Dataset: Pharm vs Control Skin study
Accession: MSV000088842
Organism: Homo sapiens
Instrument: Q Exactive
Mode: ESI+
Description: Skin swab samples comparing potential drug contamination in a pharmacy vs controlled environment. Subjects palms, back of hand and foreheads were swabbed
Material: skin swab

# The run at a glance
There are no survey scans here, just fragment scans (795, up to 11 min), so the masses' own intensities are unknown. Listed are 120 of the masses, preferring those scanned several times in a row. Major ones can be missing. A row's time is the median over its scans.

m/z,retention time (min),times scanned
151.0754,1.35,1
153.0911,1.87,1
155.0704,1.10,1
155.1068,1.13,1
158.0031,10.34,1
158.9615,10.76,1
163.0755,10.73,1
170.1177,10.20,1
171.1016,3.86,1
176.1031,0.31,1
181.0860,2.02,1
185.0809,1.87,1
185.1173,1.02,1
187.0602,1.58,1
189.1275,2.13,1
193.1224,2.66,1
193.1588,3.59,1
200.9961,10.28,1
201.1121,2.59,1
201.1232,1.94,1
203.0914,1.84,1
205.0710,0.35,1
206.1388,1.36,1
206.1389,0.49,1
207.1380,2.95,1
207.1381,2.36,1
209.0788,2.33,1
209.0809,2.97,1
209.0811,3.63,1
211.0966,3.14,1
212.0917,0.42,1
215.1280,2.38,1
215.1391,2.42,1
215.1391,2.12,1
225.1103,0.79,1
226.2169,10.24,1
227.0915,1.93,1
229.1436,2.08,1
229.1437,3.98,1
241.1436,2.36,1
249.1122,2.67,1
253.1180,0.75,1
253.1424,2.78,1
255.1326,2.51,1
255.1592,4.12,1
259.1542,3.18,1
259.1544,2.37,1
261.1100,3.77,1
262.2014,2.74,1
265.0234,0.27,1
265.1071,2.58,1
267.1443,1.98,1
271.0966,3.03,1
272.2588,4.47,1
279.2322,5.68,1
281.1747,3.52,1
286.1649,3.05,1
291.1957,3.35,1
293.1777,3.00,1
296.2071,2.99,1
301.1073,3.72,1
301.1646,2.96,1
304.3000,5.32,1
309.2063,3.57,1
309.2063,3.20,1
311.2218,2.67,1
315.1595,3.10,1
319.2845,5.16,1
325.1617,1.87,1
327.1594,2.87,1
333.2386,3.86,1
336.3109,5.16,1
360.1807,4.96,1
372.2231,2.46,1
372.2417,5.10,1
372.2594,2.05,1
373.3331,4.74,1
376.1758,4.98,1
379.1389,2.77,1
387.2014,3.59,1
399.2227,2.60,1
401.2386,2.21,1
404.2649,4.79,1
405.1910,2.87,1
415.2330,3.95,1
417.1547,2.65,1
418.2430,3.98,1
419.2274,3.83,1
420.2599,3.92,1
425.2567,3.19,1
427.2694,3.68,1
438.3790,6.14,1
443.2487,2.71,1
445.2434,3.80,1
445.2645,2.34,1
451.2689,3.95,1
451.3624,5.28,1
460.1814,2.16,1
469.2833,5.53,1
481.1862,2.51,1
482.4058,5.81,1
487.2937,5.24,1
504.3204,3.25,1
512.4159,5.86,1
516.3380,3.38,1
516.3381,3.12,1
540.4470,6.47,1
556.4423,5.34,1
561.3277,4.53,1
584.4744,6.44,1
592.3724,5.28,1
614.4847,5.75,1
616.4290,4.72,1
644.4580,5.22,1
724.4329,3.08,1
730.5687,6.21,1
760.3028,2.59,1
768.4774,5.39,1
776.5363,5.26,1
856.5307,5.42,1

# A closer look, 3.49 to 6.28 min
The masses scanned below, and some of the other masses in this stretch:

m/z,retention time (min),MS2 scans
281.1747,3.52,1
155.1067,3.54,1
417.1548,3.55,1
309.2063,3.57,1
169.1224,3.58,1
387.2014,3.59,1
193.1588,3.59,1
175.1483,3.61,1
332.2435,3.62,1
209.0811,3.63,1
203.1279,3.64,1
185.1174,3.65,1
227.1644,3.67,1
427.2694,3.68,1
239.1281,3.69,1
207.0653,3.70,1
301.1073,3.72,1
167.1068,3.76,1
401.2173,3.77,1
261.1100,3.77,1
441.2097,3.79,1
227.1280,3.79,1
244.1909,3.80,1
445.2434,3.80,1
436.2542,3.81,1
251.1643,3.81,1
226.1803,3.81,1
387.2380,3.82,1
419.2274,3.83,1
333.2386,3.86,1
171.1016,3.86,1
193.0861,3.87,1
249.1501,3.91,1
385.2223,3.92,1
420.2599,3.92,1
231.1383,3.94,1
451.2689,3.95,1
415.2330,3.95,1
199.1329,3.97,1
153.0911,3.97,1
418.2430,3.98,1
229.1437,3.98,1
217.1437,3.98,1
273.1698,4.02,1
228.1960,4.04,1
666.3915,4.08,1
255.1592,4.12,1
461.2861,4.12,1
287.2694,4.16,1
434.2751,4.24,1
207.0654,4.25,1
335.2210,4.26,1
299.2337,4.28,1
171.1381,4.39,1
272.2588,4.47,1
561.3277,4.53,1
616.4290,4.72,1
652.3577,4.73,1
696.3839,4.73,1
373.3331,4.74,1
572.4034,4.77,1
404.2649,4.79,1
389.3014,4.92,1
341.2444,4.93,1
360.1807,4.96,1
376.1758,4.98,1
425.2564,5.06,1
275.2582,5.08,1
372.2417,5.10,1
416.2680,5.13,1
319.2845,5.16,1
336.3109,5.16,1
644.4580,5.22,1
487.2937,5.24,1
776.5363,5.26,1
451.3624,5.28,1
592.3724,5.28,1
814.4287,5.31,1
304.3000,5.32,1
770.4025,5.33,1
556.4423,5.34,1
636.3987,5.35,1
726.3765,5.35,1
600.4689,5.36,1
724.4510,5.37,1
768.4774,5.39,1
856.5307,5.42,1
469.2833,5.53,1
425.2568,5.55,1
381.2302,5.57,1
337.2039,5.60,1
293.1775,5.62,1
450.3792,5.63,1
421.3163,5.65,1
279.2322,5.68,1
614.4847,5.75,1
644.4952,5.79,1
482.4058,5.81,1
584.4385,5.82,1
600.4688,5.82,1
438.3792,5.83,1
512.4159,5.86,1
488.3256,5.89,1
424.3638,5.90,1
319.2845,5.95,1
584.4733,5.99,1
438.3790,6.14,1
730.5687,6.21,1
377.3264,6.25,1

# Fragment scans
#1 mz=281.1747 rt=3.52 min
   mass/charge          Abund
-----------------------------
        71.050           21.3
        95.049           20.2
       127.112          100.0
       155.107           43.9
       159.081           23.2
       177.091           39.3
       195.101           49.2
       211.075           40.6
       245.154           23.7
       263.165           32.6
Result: The ion is C16H25O4+.
Peaks: 263.165 = C16H23O3+ (loss of H2O) | 245.154 = C16H21O2+ (loss of 2 H2O) | 195.101 = C11H15O3+ (loss of C5H10O) | 177.091 = C11H13O2+ | 155.107 = C9H15O2+ | 127.112 = C8H15O+ | 95.049 = C6H7O+ | 71.050 = C4H7O+

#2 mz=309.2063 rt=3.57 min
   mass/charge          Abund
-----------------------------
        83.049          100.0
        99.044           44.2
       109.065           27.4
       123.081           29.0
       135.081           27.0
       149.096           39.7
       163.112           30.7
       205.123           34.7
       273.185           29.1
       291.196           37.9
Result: The ion is C18H29O4+.
Peaks: 291.196 = C18H27O3+ (loss of H2O) | 273.185 = C18H25O2+ (loss of 2 H2O) | 205.123 = C13H17O2+ | 163.112 = C11H15O+ | 149.096 = C10H13O+ | 135.081 = C9H11O+ | 123.081 = C8H11O+ | 109.065 = C7H9O+ | 99.044 = C5H7O2+ | 83.049 = C5H7O+

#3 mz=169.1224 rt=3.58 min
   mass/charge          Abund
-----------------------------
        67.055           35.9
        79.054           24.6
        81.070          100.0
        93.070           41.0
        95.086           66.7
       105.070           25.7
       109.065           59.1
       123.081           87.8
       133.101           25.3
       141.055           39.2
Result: The ion is C10H17O2+.
Peaks: 133.101 = C10H13+ (loss of 2 H2O) | 123.081 = C8H11O+ (loss of C2H6O) | 109.065 = C7H9O+ (loss of C3H8O) | 105.070 = C8H9+ | 95.086 = C7H11+ (loss of C3H6O2) | 93.070 = C7H9+ (loss of C3H8O2) | 81.070 = C6H9+ (loss of C4H8O2) | 79.054 = C6H7+ (loss of C4H10O2) | 67.055 = C5H7+

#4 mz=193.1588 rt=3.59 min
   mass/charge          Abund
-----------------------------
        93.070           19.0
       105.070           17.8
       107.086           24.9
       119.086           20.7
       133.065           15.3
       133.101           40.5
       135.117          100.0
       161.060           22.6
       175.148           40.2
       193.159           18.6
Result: Likely formula C13H20O ([M+H]+, ion C13H21O+).
Structure candidates for C13H20O [M+H]+, most likely first: Ionone, CC(=O)C=CC1C(C)=CCCC1(C)C (7%) | 1-(3-methyl-6-prop-1-en-2-ylcyclohex-2-en-1-yl)propan-2-one, C=C(C)C1CCC(C)=CC1CC(C)=O (5%) | pseudoionone, CC(=O)C=CC=C(C)CCC=C(C)C (4%) | none of these (84%)
Peaks: 193.159 = C13H21O+ precursor | 175.148 = C13H19+ (loss of H2O) | 135.117 = C10H15+ (loss of C3H6O) | 133.101 = C10H13+ (loss of C3H8O) | 119.086 = C9H11+ (loss of C4H10O) | 107.086 = C8H11+ (loss of C5H10O) | 105.070 = C8H9+ (loss of C5H12O) | 93.070 = C7H9+

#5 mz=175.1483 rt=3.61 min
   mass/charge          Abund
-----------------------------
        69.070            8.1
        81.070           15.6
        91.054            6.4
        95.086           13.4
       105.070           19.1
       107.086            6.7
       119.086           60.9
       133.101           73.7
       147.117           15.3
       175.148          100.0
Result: Appears at about the same time as scan 4, and the two masses fit one molecule, C13H20O, as [M+H]+ there and [M+H-H2O]+ here. So this ion is probably C13H19+.
Structure candidates for C13H20O [M+H-H2O]+, most likely first: 2,5,5-trimethyl-1,3,6,7-tetrahydronaphthalen-2-ol, CC1(O)CC=C2C(=CCCC2(C)C)C1 (12%) | CC1=CC2=CC(O)CC(C)(C)C2CC1 (in silico) (3%) | none of these (85%)
Peaks: 175.148 = C13H19+ precursor | 147.117 = C11H15+ (loss of C2H4) | 133.101 = C10H13+ (loss of C3H6) | 119.086 = C9H11+ (loss of C4H8) | 107.086 = C8H11+ (loss of C5H8) | 105.070 = C8H9+ (loss of C5H10) | 95.086 = C7H11+ (loss of C6H8) | 91.054 = C7H7+ (loss of C6H12) | 81.070 = C6H9+ (loss of C7H10) | 69.070 = C5H9+

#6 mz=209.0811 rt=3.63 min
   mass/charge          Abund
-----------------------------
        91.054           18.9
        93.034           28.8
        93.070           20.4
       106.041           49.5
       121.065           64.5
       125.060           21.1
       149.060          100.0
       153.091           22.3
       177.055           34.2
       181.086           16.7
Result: The ion is C11H13O4+.
Peaks: 181.086 = C10H13O3+ (loss of CO) | 177.055 = C10H9O3+ (loss of CH4O) | 153.091 = C9H13O2+ (loss of C2O2) | 149.060 = C9H9O2+ (loss of C2H4O2) | 125.060 = C7H9O2+ (loss of C4H4O2) | 121.065 = C8H9O+ (loss of C3H4O3) | 106.041 = C7H6O+• | 93.070 = C7H9+ | 93.034 = C6H5O+ | 91.054 = C7H7+

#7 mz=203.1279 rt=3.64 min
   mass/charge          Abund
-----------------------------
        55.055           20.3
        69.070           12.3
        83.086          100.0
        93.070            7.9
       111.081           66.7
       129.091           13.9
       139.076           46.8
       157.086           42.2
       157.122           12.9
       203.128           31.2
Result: [M+H]+ of C10H18O4; best candidate, uncertain: 8-ethoxy-8-oxooctanoic acid, CCOC(=O)CCCCCCC(=O)O. Class: Fatty Acyls.
Structure candidates for C10H18O4 [M+H]+, most likely first: 8-ethoxy-8-oxooctanoic acid, CCOC(=O)CCCCCCC(=O)O (69%) | Sebacic acid, O=C(O)CCCCCCCCC(=O)O (4%) | none of these (27%)
Peaks: 203.128 = C10H19O4+ precursor | 157.122 = C9H17O2+ (loss of CH2O2) | 157.086 = C8H13O3+ (loss of C2H6O) | 139.076 = C8H11O2+ | 129.091 = C7H13O2+ (loss of C3H6O2) | 111.081 = C7H11O+ (loss of C3H8O3) | 93.070 = C7H9+ | 83.086 = C6H11+ | 69.070 = C5H9+ | 55.055 = C4H7+

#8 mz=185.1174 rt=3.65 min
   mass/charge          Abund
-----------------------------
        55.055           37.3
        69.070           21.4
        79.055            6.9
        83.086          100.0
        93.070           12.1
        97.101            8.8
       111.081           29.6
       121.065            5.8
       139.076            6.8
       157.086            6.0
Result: Appears at about the same time as scan 7, and the two masses fit one molecule, C10H18O4, as [M+H]+ there and [M+H-H2O]+ here. That would make the ion C10H17O3+.
Structure candidates for C10H18O4 [M+H-H2O]+, most likely first: 8-ethoxy-8-oxooctanoic acid, CCOC(=O)CCCCCCC(=O)O (37%) | Sebacic acid, O=C(O)CCCCCCCCC(=O)O (6%) | none of these (57%)
Peaks: 157.086 = C8H13O3+ (loss of C2H4) | 139.076 = C8H11O2+ (loss of C2H6O) | 121.065 = C8H9O+ | 111.081 = C7H11O+ (loss of C3H6O2) | 97.101 = C7H13+ (loss of C3H4O3) | 93.070 = C7H9+ (loss of C3H8O3) | 83.086 = C6H11+ | 79.055 = C6H7+ | 69.070 = C5H9+ | 55.055 = C4H7+

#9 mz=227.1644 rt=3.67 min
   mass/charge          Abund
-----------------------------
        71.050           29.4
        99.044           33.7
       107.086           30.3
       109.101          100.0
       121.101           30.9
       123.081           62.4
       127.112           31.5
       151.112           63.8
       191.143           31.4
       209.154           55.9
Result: Level 3: related to the [M+H]+ ion of 7-methylidene-10-oxo-4-propan-2-ylundec-5-enoic acid, C=C(C=CC(CCC(=O)O)C(C)C)CCC(C)=O, with -C2H2 (-26.0157 Da). That gives C13H22O3 ([M+H]+). The formula is firmer than the structure.
Peaks: 209.154 = C13H21O2+ (loss of H2O) | 191.143 = C13H19O+ (loss of 2 H2O) | 151.112 = C10H15O+ (loss of C3H8O2) | 127.112 = C8H15O+ | 123.081 = C8H11O+ | 121.101 = C9H13+ | 109.101 = C8H13+ | 107.086 = C8H11+ | 99.044 = C5H7O2+ | 71.050 = C4H7O+

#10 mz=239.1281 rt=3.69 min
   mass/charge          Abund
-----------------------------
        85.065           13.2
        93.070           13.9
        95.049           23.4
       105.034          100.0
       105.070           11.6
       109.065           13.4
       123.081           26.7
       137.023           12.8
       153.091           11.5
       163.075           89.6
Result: Likely formula C13H18O4 ([M+H]+, ion C13H19O4+).
Peaks: 163.075 = C10H11O2+ (loss of C3H8O2) | 153.091 = C9H13O2+ (loss of C4H6O2) | 137.023 = C7H5O3+ | 123.081 = C8H11O+ | 109.065 = C7H9O+ | 105.070 = C8H9+ | 105.034 = C7H5O+ | 95.049 = C6H7O+ | 93.070 = C7H9+ | 85.065 = C5H9O+

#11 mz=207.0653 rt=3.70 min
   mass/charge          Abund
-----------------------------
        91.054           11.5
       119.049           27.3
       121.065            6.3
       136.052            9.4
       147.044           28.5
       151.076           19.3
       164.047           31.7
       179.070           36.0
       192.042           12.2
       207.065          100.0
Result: Likely formula C11H10O4 ([M+H]+, ion C11H11O4+).
Peaks: 207.065 = C11H11O4+ precursor | 192.042 = C10H8O4+• | 179.070 = C10H11O3+ (loss of CO) | 164.047 = C9H8O3+• | 151.076 = C9H11O2+ (loss of C2O2) | 147.044 = C9H7O2+ (loss of C2H4O2) | 136.052 = C8H8O2+• | 121.065 = C8H9O+ (loss of C3H2O3) | 119.049 = C8H7O+ (loss of C3H4O3) | 91.054 = C7H7+

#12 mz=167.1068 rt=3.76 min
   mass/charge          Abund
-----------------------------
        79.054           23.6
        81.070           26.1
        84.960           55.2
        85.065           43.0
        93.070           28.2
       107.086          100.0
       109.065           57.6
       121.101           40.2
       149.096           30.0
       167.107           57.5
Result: The ion is C10H15O2+.
Peaks: 167.107 = C10H15O2+ precursor | 149.096 = C10H13O+ (loss of H2O) | 121.101 = C9H13+ (loss of CH2O2) | 109.065 = C7H9O+ (loss of C3H6O) | 107.086 = C8H11+ (loss of C2H4O2) | 93.070 = C7H9+ (loss of C3H6O2) | 85.065 = C5H9O+ (loss of C5H6O) | 81.070 = C6H9+ (loss of C4H6O2) | 79.054 = C6H7+ (loss of C4H8O2)

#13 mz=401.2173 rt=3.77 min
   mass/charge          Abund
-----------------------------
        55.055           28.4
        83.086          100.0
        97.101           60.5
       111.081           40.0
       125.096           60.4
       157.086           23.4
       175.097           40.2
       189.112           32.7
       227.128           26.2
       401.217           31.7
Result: Tentative composition C20H33O8+.
Peaks: 401.217 = C20H33O8+ precursor | 227.128 = C12H19O4+ | 189.112 = C9H17O4+ | 175.097 = C8H15O4+ | 157.086 = C8H13O3+ | 125.096 = C8H13O+ | 111.081 = C7H11O+ | 97.101 = C7H13+ | 83.086 = C6H11+ | 55.055 = C4H7+

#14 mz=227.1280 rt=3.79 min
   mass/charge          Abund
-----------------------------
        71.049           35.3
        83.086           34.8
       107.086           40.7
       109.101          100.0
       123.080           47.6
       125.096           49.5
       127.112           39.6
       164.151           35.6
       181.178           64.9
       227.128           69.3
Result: The ion is C12H19O4+. Possibly formed in the source.
Peaks: 227.128 = C12H19O4+ precursor | 127.112 = C8H15O+ | 125.096 = C8H13O+ | 123.080 = C8H11O+ | 109.101 = C8H13+ | 107.086 = C8H11+ | 83.086 = C6H11+ | 71.049 = C4H7O+

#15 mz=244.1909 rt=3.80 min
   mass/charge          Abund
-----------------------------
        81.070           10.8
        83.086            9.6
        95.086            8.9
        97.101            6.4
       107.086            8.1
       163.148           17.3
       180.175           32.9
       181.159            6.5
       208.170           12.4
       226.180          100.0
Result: Likely formula C13H25NO3 ([M+H]+, ion C13H26NO3+). Class: Fatty Acyls.
Structure candidates for C13H25NO3 [M+H]+, most likely first: 13-amino-13-oxotridecanoic acid, NC(=O)CCCCCCCCCCCC(=O)O (in silico) (21%) | none of these (79%)
Peaks: 226.180 = C13H24NO2+ (loss of H2O) | 208.170 = C13H22NO+ (loss of 2 H2O) | 181.159 = C12H21O+ (loss of CH5NO2) | 180.175 = C12H22N+ (loss of CH2O2 + H2O) | 163.148 = C12H19+ | 107.086 = C8H11+ | 97.101 = C7H13+ | 95.086 = C7H11+ | 83.086 = C6H11+ | 81.070 = C6H9+

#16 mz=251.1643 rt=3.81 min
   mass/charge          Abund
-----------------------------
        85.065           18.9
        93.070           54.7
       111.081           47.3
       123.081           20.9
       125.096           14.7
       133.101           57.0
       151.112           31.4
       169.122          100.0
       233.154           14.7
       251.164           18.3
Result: The ion is C15H23O3+.
Peaks: 251.164 = C15H23O3+ precursor | 233.154 = C15H21O2+ (loss of H2O) | 169.122 = C10H17O2+ (loss of C5H6O) | 151.112 = C10H15O+ | 133.101 = C10H13+ | 125.096 = C8H13O+ | 123.081 = C8H11O+ | 111.081 = C7H11O+ | 93.070 = C7H9+ | 85.065 = C5H9O+

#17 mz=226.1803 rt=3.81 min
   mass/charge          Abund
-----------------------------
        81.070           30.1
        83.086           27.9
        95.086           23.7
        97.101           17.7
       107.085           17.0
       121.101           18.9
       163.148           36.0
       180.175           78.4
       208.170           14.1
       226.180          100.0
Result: Elutes with scan 15, and the two masses fit one molecule, C13H25NO3, as [M+H]+ there and [M+H-H2O]+ here. That would make the ion C13H24NO2+.
Peaks: 226.180 = C13H24NO2+ precursor | 180.175 = C12H22N+ (loss of CH2O2) | 163.148 = C12H19+ (loss of CH5NO2) | 121.101 = C9H13+ | 107.085 = C8H11+ | 97.101 = C7H13+ | 95.086 = C7H11+ | 83.086 = C6H11+ | 81.070 = C6H9+

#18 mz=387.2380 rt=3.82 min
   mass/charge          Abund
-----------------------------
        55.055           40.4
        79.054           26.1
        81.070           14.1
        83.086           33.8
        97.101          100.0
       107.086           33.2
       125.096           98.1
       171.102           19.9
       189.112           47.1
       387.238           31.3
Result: The ion is C20H35O7+.
Peaks: 387.238 = C20H35O7+ precursor | 189.112 = C9H17O4+ | 171.102 = C9H15O3+ | 125.096 = C8H13O+ | 107.086 = C8H11+ | 97.101 = C7H13+ | 83.086 = C6H11+ | 81.070 = C6H9+ | 79.054 = C6H7+ | 55.055 = C4H7+

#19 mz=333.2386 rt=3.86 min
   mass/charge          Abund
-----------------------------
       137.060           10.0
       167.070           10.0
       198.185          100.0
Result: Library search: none. Formula candidates: C16H33N2O5+ 0.82. The first would be C16H32N2O5 as [M+H]+. If C16H33N2O5+: assigned product ions: 198.185 C12H24NO+, 167.070 C9H11O3+, 137.060 C8H9O2+.

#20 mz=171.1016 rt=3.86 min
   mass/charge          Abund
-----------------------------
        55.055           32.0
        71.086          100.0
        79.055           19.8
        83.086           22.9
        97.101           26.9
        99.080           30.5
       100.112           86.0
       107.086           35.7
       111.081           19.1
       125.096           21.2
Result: The ion is C9H15O3+.
Peaks: 125.096 = C8H13O+ (loss of CH2O2) | 111.081 = C7H11O+ (loss of C2H4O2) | 107.086 = C8H11+ (loss of CH2O2 + H2O) | 99.080 = C6H11O+ (loss of C3H4O2) | 97.101 = C7H13+ (loss of C2H2O3) | 83.086 = C6H11+ (loss of C3H4O3) | 79.055 = C6H7+ (loss of C3H8O3) | 71.086 = C5H11+ | 55.055 = C4H7+

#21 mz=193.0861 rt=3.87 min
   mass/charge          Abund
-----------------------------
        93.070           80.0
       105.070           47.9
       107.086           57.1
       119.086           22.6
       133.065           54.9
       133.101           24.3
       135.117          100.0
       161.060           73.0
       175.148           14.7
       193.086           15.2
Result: The ion is C11H13O3+.
Peaks: 193.086 = C11H13O3+ precursor | 161.060 = C10H9O2+ (loss of CH4O) | 133.065 = C9H9O+ (loss of C2H4O2) | 119.086 = C9H11+ (loss of C2H2O3) | 107.086 = C8H11+ (loss of C3H2O3) | 105.070 = C8H9+ (loss of C3H4O3) | 93.070 = C7H9+

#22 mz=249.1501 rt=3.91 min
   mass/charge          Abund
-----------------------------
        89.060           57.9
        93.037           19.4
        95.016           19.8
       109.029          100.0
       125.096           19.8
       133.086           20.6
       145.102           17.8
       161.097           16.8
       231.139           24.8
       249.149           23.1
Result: The ion is C15H21O3+.
Peaks: 249.149 = C15H21O3+ precursor | 231.139 = C15H19O2+ (loss of H2O) | 161.097 = C11H13O+ (loss of C4H8O2) | 145.102 = C11H13+ | 125.096 = C8H13O+ | 109.029 = C6H5O2+

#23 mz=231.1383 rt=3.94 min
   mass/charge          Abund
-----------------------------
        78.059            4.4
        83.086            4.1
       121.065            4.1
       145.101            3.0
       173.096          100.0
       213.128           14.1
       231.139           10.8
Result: The ion is C15H19O2+.
Peaks: 231.139 = C15H19O2+ precursor | 213.128 = C15H17O+ (loss of H2O) | 173.096 = C12H13O+ (loss of C3H6O) | 121.065 = C8H9O+ | 83.086 = C6H11+

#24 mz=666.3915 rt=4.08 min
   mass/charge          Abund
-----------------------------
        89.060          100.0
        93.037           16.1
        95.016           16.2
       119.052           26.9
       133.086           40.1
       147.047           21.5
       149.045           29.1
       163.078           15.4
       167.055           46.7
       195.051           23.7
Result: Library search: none. No formula scored well. Small ions: 149.045 C5H9O5+, 133.086 C6H13O3+, 89.060 C4H9O2+. Commonly read as 133.086 (polyethylene glycol unit), 89.060 (polyethylene glycol unit), though other structures fit.

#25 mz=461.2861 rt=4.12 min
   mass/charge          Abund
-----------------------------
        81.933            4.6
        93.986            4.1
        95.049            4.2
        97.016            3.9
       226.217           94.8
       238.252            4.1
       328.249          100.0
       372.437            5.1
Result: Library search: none. Formula candidates: C22H41N2O8+ 0.48.

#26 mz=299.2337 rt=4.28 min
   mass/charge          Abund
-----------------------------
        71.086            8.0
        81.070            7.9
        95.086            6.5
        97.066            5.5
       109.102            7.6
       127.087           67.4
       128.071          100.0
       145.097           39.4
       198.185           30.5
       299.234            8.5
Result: Tentative composition C16H31N2O3+.
Peaks: 299.234 = C16H31N2O3+ precursor | 198.185 = C12H24NO+ | 145.097 = C6H13N2O2+ | 128.071 = C6H10NO2+ | 127.087 = C6H11N2O+ | 109.102 = C8H13+ | 97.066 = C6H9O+ | 95.086 = C7H11+ | 81.070 = C6H9+ | 71.086 = C5H11+

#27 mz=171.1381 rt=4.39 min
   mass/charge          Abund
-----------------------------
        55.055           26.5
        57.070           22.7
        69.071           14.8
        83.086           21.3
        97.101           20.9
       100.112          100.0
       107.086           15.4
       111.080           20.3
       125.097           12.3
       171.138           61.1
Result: Likely formula C10H18O2 ([M+H]+, ion C10H19O2+).
Peaks: 171.138 = C10H19O2+ precursor | 125.097 = C8H13O+ (loss of C2H6O) | 111.080 = C7H11O+ (loss of C3H8O) | 107.086 = C8H11+ | 97.101 = C7H13+ (loss of C3H6O2) | 83.086 = C6H11+ (loss of C4H8O2) | 69.071 = C5H9+ | 57.070 = C4H9+ | 55.055 = C4H7+

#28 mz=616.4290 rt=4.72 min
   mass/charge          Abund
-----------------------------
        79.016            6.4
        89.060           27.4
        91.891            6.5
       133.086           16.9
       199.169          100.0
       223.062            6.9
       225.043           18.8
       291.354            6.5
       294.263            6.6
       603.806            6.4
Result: Likely formula C29H58O12 ([M+NH4]+, ion C29H62NO12+).
Peaks: 199.169 = C12H23O2+ | 133.086 = C6H13O3+ | 89.060 = C4H9O2+

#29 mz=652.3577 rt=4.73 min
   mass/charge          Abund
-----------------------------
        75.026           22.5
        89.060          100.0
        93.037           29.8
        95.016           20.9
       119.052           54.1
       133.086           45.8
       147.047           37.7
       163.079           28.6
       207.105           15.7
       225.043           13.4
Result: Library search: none. No formula scored well. Small ions: 133.086 C6H13O3+, 89.060 C4H9O2+. Commonly read as 133.086 (polyethylene glycol unit), 89.060 (polyethylene glycol unit), though other structures fit.

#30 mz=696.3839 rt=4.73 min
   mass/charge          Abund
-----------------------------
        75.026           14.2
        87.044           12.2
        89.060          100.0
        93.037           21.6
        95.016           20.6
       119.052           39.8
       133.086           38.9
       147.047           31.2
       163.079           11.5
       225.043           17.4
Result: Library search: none. No formula scored well. Small ions: 133.086 C6H13O3+, 89.060 C4H9O2+, 87.044 C4H7O2+. Commonly read as 133.086 (polyethylene glycol unit), 89.060 (polyethylene glycol unit), though other structures fit.

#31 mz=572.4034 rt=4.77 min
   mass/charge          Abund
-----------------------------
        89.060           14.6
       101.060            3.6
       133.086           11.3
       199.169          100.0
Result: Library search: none. No formula scored well. Small ions: 133.086 C6H13O3+, 89.060 C4H9O2+.

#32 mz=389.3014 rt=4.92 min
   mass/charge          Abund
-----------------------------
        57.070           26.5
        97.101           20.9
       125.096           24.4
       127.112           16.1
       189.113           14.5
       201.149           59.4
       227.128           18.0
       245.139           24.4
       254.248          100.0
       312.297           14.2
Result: Tentative composition C20H41N2O5+. Another ion of the same compound would help confirm this.
Peaks: 254.248 = C16H32NO+ | 245.139 = C12H21O5+ | 201.149 = C11H21O3+ | 189.113 = C9H17O4+ | 127.112 = C8H15O+ | 125.096 = C8H13O+ | 97.101 = C7H13+ | 57.070 = C4H9+

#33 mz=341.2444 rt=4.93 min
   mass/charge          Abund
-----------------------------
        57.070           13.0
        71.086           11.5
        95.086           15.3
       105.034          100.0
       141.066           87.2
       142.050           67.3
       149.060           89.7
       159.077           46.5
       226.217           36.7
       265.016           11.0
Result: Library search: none. Formula candidates: C18H33N2O4+ 0.42. Small ions: 159.077 C6H11N2O3+, 142.050 C6H8NO3+, 141.066 C6H9N2O2+, 95.086 C7H11+, 71.086 C5H11+, 57.070 C4H9+.

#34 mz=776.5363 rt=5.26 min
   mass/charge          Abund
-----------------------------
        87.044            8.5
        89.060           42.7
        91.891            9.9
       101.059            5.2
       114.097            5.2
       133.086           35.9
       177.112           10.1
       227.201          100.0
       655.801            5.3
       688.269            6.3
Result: Tentative composition C37H78NO15+.
Structure candidates for C37H74O15 [M+NH4]+, most likely first: CCCCCCCCCCCC(=O)OCCOCCOCCOCCOCC(O)COCCOCCOCCOCCOCCOCCOCCO (in silico) (5%) | CCCCCCCCCCCC(=O)OCCOCCOCCOCCOCCOCCOCCOCC(O)COCCOCCOCCOCCO (in silico) (3%) | CCCCCCCCCCCC(=O)OCCOCCOCCOCCOCCOCCOCCOCCOCCOCCOCCOCC(O)CO (in silico) (3%) | none of these (89%)
Peaks: 227.201 = C14H27O2+ | 177.112 = C8H17O4+ | 133.086 = C6H13O3+ | 101.059 = C5H9O2+ | 89.060 = C4H9O2+ | 87.044 = C4H7O2+

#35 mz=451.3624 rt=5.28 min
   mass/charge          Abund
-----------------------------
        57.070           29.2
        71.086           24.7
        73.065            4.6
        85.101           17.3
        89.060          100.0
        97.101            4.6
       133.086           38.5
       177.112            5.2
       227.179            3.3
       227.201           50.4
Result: Tentatively Hexaethylene glycol monododecyl ether, CCCCCCCCCCCCOCCOCCOCCOCCOCCOCCO or a related isomer (C24H50O7, [M+H]+). Class: Organooxygen compounds.
Peaks: 227.201 = C14H27O2+ | 97.101 = C7H13+ | 85.101 = C6H13+ | 73.065 = C4H9O+ | 71.086 = C5H11+ | 57.070 = C4H9+

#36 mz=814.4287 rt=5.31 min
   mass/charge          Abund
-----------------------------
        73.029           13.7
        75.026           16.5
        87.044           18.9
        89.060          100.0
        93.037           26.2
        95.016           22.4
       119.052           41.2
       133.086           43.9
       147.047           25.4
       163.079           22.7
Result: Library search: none. No formula scored well. Small ions: 133.086 C6H13O3+, 89.060 C4H9O2+, 87.044 C4H7O2+, 73.029 C3H5O2+. Commonly read as 133.086 (polyethylene glycol unit), 89.060 (polyethylene glycol unit), though other structures fit.

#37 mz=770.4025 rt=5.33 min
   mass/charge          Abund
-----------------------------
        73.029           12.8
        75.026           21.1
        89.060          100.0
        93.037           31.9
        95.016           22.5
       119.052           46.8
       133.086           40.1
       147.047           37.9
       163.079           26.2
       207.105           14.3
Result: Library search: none. No formula scored well. Small ions: 133.086 C6H13O3+, 89.060 C4H9O2+, 73.029 C3H5O2+. Commonly read as 133.086 (polyethylene glycol unit), 89.060 (polyethylene glycol unit), though other structures fit.

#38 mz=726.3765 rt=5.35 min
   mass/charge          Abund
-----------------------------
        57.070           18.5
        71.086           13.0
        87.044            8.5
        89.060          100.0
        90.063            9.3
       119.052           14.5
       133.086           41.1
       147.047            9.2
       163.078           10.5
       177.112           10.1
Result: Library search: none. No formula scored well. Small ions: 133.086 C6H13O3+, 89.060 C4H9O2+, 87.044 C4H7O2+, 71.086 C5H11+, 57.070 C4H9+. Commonly read as 133.086 (polyethylene glycol unit), 89.060 (polyethylene glycol unit), though other structures fit.

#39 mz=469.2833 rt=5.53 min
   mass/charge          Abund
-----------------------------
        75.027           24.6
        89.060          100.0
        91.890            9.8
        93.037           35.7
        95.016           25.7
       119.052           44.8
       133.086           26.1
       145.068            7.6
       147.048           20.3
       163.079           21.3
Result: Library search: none. Formula candidates: C22H45O8S+ 0.19. Small ions: 133.086 C6H13O3+, 89.060 C4H9O2+. Commonly read as 133.086 (polyethylene glycol unit), 89.060 (polyethylene glycol unit), though other structures fit.

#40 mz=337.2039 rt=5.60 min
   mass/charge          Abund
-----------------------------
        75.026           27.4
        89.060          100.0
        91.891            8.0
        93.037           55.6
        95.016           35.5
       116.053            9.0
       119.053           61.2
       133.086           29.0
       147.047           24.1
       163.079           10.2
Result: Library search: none. Formula candidates: C16H33O5S+ 0.10. Small ions: 133.086 C6H13O3+, 89.060 C4H9O2+. Commonly read as 133.086 (polyethylene glycol unit), 89.060 (polyethylene glycol unit), though other structures fit.

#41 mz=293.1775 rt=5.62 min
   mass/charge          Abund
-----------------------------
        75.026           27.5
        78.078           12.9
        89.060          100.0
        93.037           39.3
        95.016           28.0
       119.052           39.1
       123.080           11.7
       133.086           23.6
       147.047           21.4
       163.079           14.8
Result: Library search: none. No formula scored well. Small ions: 133.086 C6H13O3+, 89.060 C4H9O2+. Commonly read as 133.086 (polyethylene glycol unit), 89.060 (polyethylene glycol unit), though other structures fit.

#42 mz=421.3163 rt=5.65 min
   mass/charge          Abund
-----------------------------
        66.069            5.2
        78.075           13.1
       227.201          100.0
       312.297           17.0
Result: Tentative composition C22H45O7+.
Structure candidates for C22H44O7 [M+H]+, most likely first: CCCCCCCCCCCC(=O)OCCOCCOCCOCCOCCO (24%) | none of these (76%)
Peaks: 227.201 = C14H27O2+

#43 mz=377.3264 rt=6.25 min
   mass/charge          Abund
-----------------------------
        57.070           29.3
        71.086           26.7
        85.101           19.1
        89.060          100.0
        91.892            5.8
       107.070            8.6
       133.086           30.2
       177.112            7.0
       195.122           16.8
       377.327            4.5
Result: Tentatively 2-[2-[2-(2-tridecoxyethoxy)ethoxy]ethoxy]ethanol, CCCCCCCCCCCCCOCCOCCOCCOCCO or a related isomer (C21H44O5, [M+H]+). Class: Organooxygen compounds.
Peaks: 377.327 = C21H45O5+ precursor | 195.122 = C8H19O5+ | 107.070 = C4H11O3+ | 85.101 = C6H13+ | 71.086 = C5H11+ | 57.070 = C4H9+

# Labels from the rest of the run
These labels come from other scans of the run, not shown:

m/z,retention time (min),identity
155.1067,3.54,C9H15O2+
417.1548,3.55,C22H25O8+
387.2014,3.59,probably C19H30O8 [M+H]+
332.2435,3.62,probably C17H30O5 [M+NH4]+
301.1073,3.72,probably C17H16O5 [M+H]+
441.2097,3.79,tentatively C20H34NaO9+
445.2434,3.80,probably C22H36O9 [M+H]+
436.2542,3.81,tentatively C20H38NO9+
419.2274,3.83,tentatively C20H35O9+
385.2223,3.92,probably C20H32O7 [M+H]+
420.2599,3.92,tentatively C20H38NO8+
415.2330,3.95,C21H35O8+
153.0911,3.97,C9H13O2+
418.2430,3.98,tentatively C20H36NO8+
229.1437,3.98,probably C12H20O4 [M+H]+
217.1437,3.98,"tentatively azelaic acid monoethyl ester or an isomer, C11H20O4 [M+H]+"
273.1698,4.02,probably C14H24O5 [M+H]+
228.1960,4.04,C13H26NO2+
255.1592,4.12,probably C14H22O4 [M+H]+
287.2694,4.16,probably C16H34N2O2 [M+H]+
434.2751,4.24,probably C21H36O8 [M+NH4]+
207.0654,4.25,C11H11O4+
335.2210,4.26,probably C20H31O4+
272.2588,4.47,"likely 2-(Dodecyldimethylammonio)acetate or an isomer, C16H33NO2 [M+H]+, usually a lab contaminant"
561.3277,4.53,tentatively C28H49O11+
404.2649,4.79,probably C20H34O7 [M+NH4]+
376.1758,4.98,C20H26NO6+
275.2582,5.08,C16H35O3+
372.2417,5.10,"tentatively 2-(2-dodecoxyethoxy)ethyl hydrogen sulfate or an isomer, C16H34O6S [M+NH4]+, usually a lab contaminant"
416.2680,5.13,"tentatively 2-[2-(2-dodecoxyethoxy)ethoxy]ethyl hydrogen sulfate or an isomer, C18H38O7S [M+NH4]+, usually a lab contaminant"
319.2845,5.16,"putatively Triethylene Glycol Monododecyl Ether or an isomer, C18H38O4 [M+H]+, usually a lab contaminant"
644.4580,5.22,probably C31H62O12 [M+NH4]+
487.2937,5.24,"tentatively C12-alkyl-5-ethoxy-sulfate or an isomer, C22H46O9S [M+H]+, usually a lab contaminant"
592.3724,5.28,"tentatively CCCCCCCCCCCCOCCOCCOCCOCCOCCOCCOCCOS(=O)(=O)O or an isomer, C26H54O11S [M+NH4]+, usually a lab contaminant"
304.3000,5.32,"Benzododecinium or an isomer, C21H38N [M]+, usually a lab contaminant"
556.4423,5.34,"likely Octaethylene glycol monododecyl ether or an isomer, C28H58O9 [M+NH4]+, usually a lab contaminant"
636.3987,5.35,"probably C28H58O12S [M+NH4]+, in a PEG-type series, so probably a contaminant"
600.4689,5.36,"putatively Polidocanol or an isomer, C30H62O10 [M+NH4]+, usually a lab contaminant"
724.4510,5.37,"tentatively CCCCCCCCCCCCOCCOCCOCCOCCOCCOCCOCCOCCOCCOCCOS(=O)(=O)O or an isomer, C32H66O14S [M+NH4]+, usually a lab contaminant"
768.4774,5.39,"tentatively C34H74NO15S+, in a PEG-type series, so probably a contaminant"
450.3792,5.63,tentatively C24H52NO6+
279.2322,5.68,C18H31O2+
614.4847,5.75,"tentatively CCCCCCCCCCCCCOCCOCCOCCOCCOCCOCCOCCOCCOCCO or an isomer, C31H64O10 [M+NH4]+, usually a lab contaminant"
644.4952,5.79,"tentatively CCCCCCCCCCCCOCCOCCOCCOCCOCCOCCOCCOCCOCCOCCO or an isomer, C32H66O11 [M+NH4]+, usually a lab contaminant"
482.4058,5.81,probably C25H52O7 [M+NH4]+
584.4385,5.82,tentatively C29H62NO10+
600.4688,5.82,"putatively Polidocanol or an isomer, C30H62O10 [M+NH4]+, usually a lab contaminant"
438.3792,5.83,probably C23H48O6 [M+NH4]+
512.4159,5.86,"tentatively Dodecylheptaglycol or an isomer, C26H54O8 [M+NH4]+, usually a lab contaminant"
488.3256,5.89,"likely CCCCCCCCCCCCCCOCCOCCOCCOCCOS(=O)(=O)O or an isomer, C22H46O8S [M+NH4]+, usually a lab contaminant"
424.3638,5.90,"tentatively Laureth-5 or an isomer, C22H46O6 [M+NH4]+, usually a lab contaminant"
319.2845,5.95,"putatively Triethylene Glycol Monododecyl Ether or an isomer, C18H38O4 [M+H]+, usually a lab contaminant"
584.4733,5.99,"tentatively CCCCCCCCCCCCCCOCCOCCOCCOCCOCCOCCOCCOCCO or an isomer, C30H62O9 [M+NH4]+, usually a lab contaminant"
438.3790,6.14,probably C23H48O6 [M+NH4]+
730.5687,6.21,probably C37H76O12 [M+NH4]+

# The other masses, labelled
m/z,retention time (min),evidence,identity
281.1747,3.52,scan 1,C16H25O4+
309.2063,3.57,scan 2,C18H29O4+
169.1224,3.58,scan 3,C10H17O2+
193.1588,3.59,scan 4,probably C13H20O [M+H]+
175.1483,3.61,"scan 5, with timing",probably [M+H-H2O]+ of the molecule that gives 193.1588 (C13H20O)
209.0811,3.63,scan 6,C11H13O4+
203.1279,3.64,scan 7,"tentatively 8-ethoxy-8-oxooctanoic acid, C10H18O4 [M+H]+"
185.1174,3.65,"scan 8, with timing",probably [M+H-H2O]+ of the molecule that gives 203.1279 (tentatively 8-ethoxy-8-oxooctanoic acid)
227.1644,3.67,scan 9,probably C13H22O3 [M+H]+
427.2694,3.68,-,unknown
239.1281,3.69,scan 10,probably C13H18O4 [M+H]+
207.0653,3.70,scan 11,probably C11H10O4 [M+H]+
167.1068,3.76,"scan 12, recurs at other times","C10H15O2+ (perhaps background, or a peak's tail)"
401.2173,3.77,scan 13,tentatively C20H33O8+
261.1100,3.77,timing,probably [M+Na]+ of the molecule that gives 239.1281 (C13H18O4)
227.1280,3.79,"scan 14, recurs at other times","C12H19O4+ (perhaps background, or a peak's tail)"
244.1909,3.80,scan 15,probably C13H25NO3 [M+H]+
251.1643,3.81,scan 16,C15H23O3+
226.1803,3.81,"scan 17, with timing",probably [M+H-H2O]+ of the molecule that gives 244.1909 (C13H25NO3)
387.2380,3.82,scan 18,C20H35O7+
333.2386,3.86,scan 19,unknown
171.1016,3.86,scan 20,C9H15O3+
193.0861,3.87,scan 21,C11H13O3+
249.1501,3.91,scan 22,C15H21O3+
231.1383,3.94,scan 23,C15H19O2+
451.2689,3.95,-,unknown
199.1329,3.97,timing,probably [M+H-H2O]+ of the molecule that gives 217.1437 (tentatively azelaic acid monoethyl ester or an isomer)
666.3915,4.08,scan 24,unknown
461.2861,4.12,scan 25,unknown
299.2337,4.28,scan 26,tentatively C16H31N2O3+
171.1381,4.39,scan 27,probably C10H18O2 [M+H]+
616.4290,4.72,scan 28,probably C29H58O12 [M+NH4]+
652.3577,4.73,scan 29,unknown
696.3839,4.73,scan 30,unknown
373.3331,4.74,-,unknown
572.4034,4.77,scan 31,unknown
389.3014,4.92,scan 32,tentatively C20H41N2O5+
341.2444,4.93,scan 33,unknown
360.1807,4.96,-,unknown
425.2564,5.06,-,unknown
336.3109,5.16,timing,"probably [M+NH4]+ of the molecule that gives 319.2845 (putatively Triethylene Glycol Monododecyl Ether or an isomer), usually a lab contaminant"
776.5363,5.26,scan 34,tentatively C37H78NO15+
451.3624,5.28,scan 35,"tentatively Hexaethylene glycol monododecyl ether or an isomer, C24H50O7 [M+H]+, usually a lab contaminant"
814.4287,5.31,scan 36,unknown
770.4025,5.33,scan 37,unknown
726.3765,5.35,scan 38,unknown
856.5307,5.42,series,"probably an ethoxylated polymer, one of a series 44.026 Da apart in neutral mass"
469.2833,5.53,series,"probably an ethoxylated polymer, one of a series 44.026 Da apart in neutral mass"
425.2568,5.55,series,"probably an ethoxylated polymer, one of a series 44.026 Da apart in neutral mass"
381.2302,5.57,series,"probably an ethoxylated polymer, one of a series 44.026 Da apart in neutral mass"
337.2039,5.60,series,"probably an ethoxylated polymer, one of a series 44.026 Da apart in neutral mass"
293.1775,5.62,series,"probably an ethoxylated polymer, one of a series 44.026 Da apart in neutral mass"
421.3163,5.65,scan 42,tentatively C22H45O7+
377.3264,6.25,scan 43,"tentatively 2-[2-[2-(2-tridecoxyethoxy)ethoxy]ethoxy]ethanol or an isomer, C21H44O5 [M+H]+, usually a lab contaminant"

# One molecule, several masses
- At 3.59 min, 2 masses probably come from one molecule, C13H20O: 193.1588 [M+H]+ and 175.1483 [M+H-H2O]+.
- At 3.64 min, 2 masses probably come from one molecule, tentatively 8-ethoxy-8-oxooctanoic acid (C10H18O4): 203.1279 [M+H]+ and 185.1174 [M+H-H2O]+.
- At 3.69 min, 2 masses probably come from one molecule, C13H18O4: 239.1281 [M+H]+ and 261.1100 [M+Na]+.
- At 3.80 min, 2 masses probably come from one molecule, C13H25NO3: 244.1909 [M+H]+ and 226.1803 [M+H-H2O]+.
- At 3.98 min, 2 masses probably come from one molecule, tentatively azelaic acid monoethyl ester or an isomer (C11H20O4): 217.1437 [M+H]+ and 199.1329 [M+H-H2O]+.
- At 5.16 min, 2 masses probably come from one molecule, putatively Triethylene Glycol Monododecyl Ether or an isomer (C18H38O4), usually a lab contaminant: 319.2845 [M+H]+ and 336.3109 [M+NH4]+.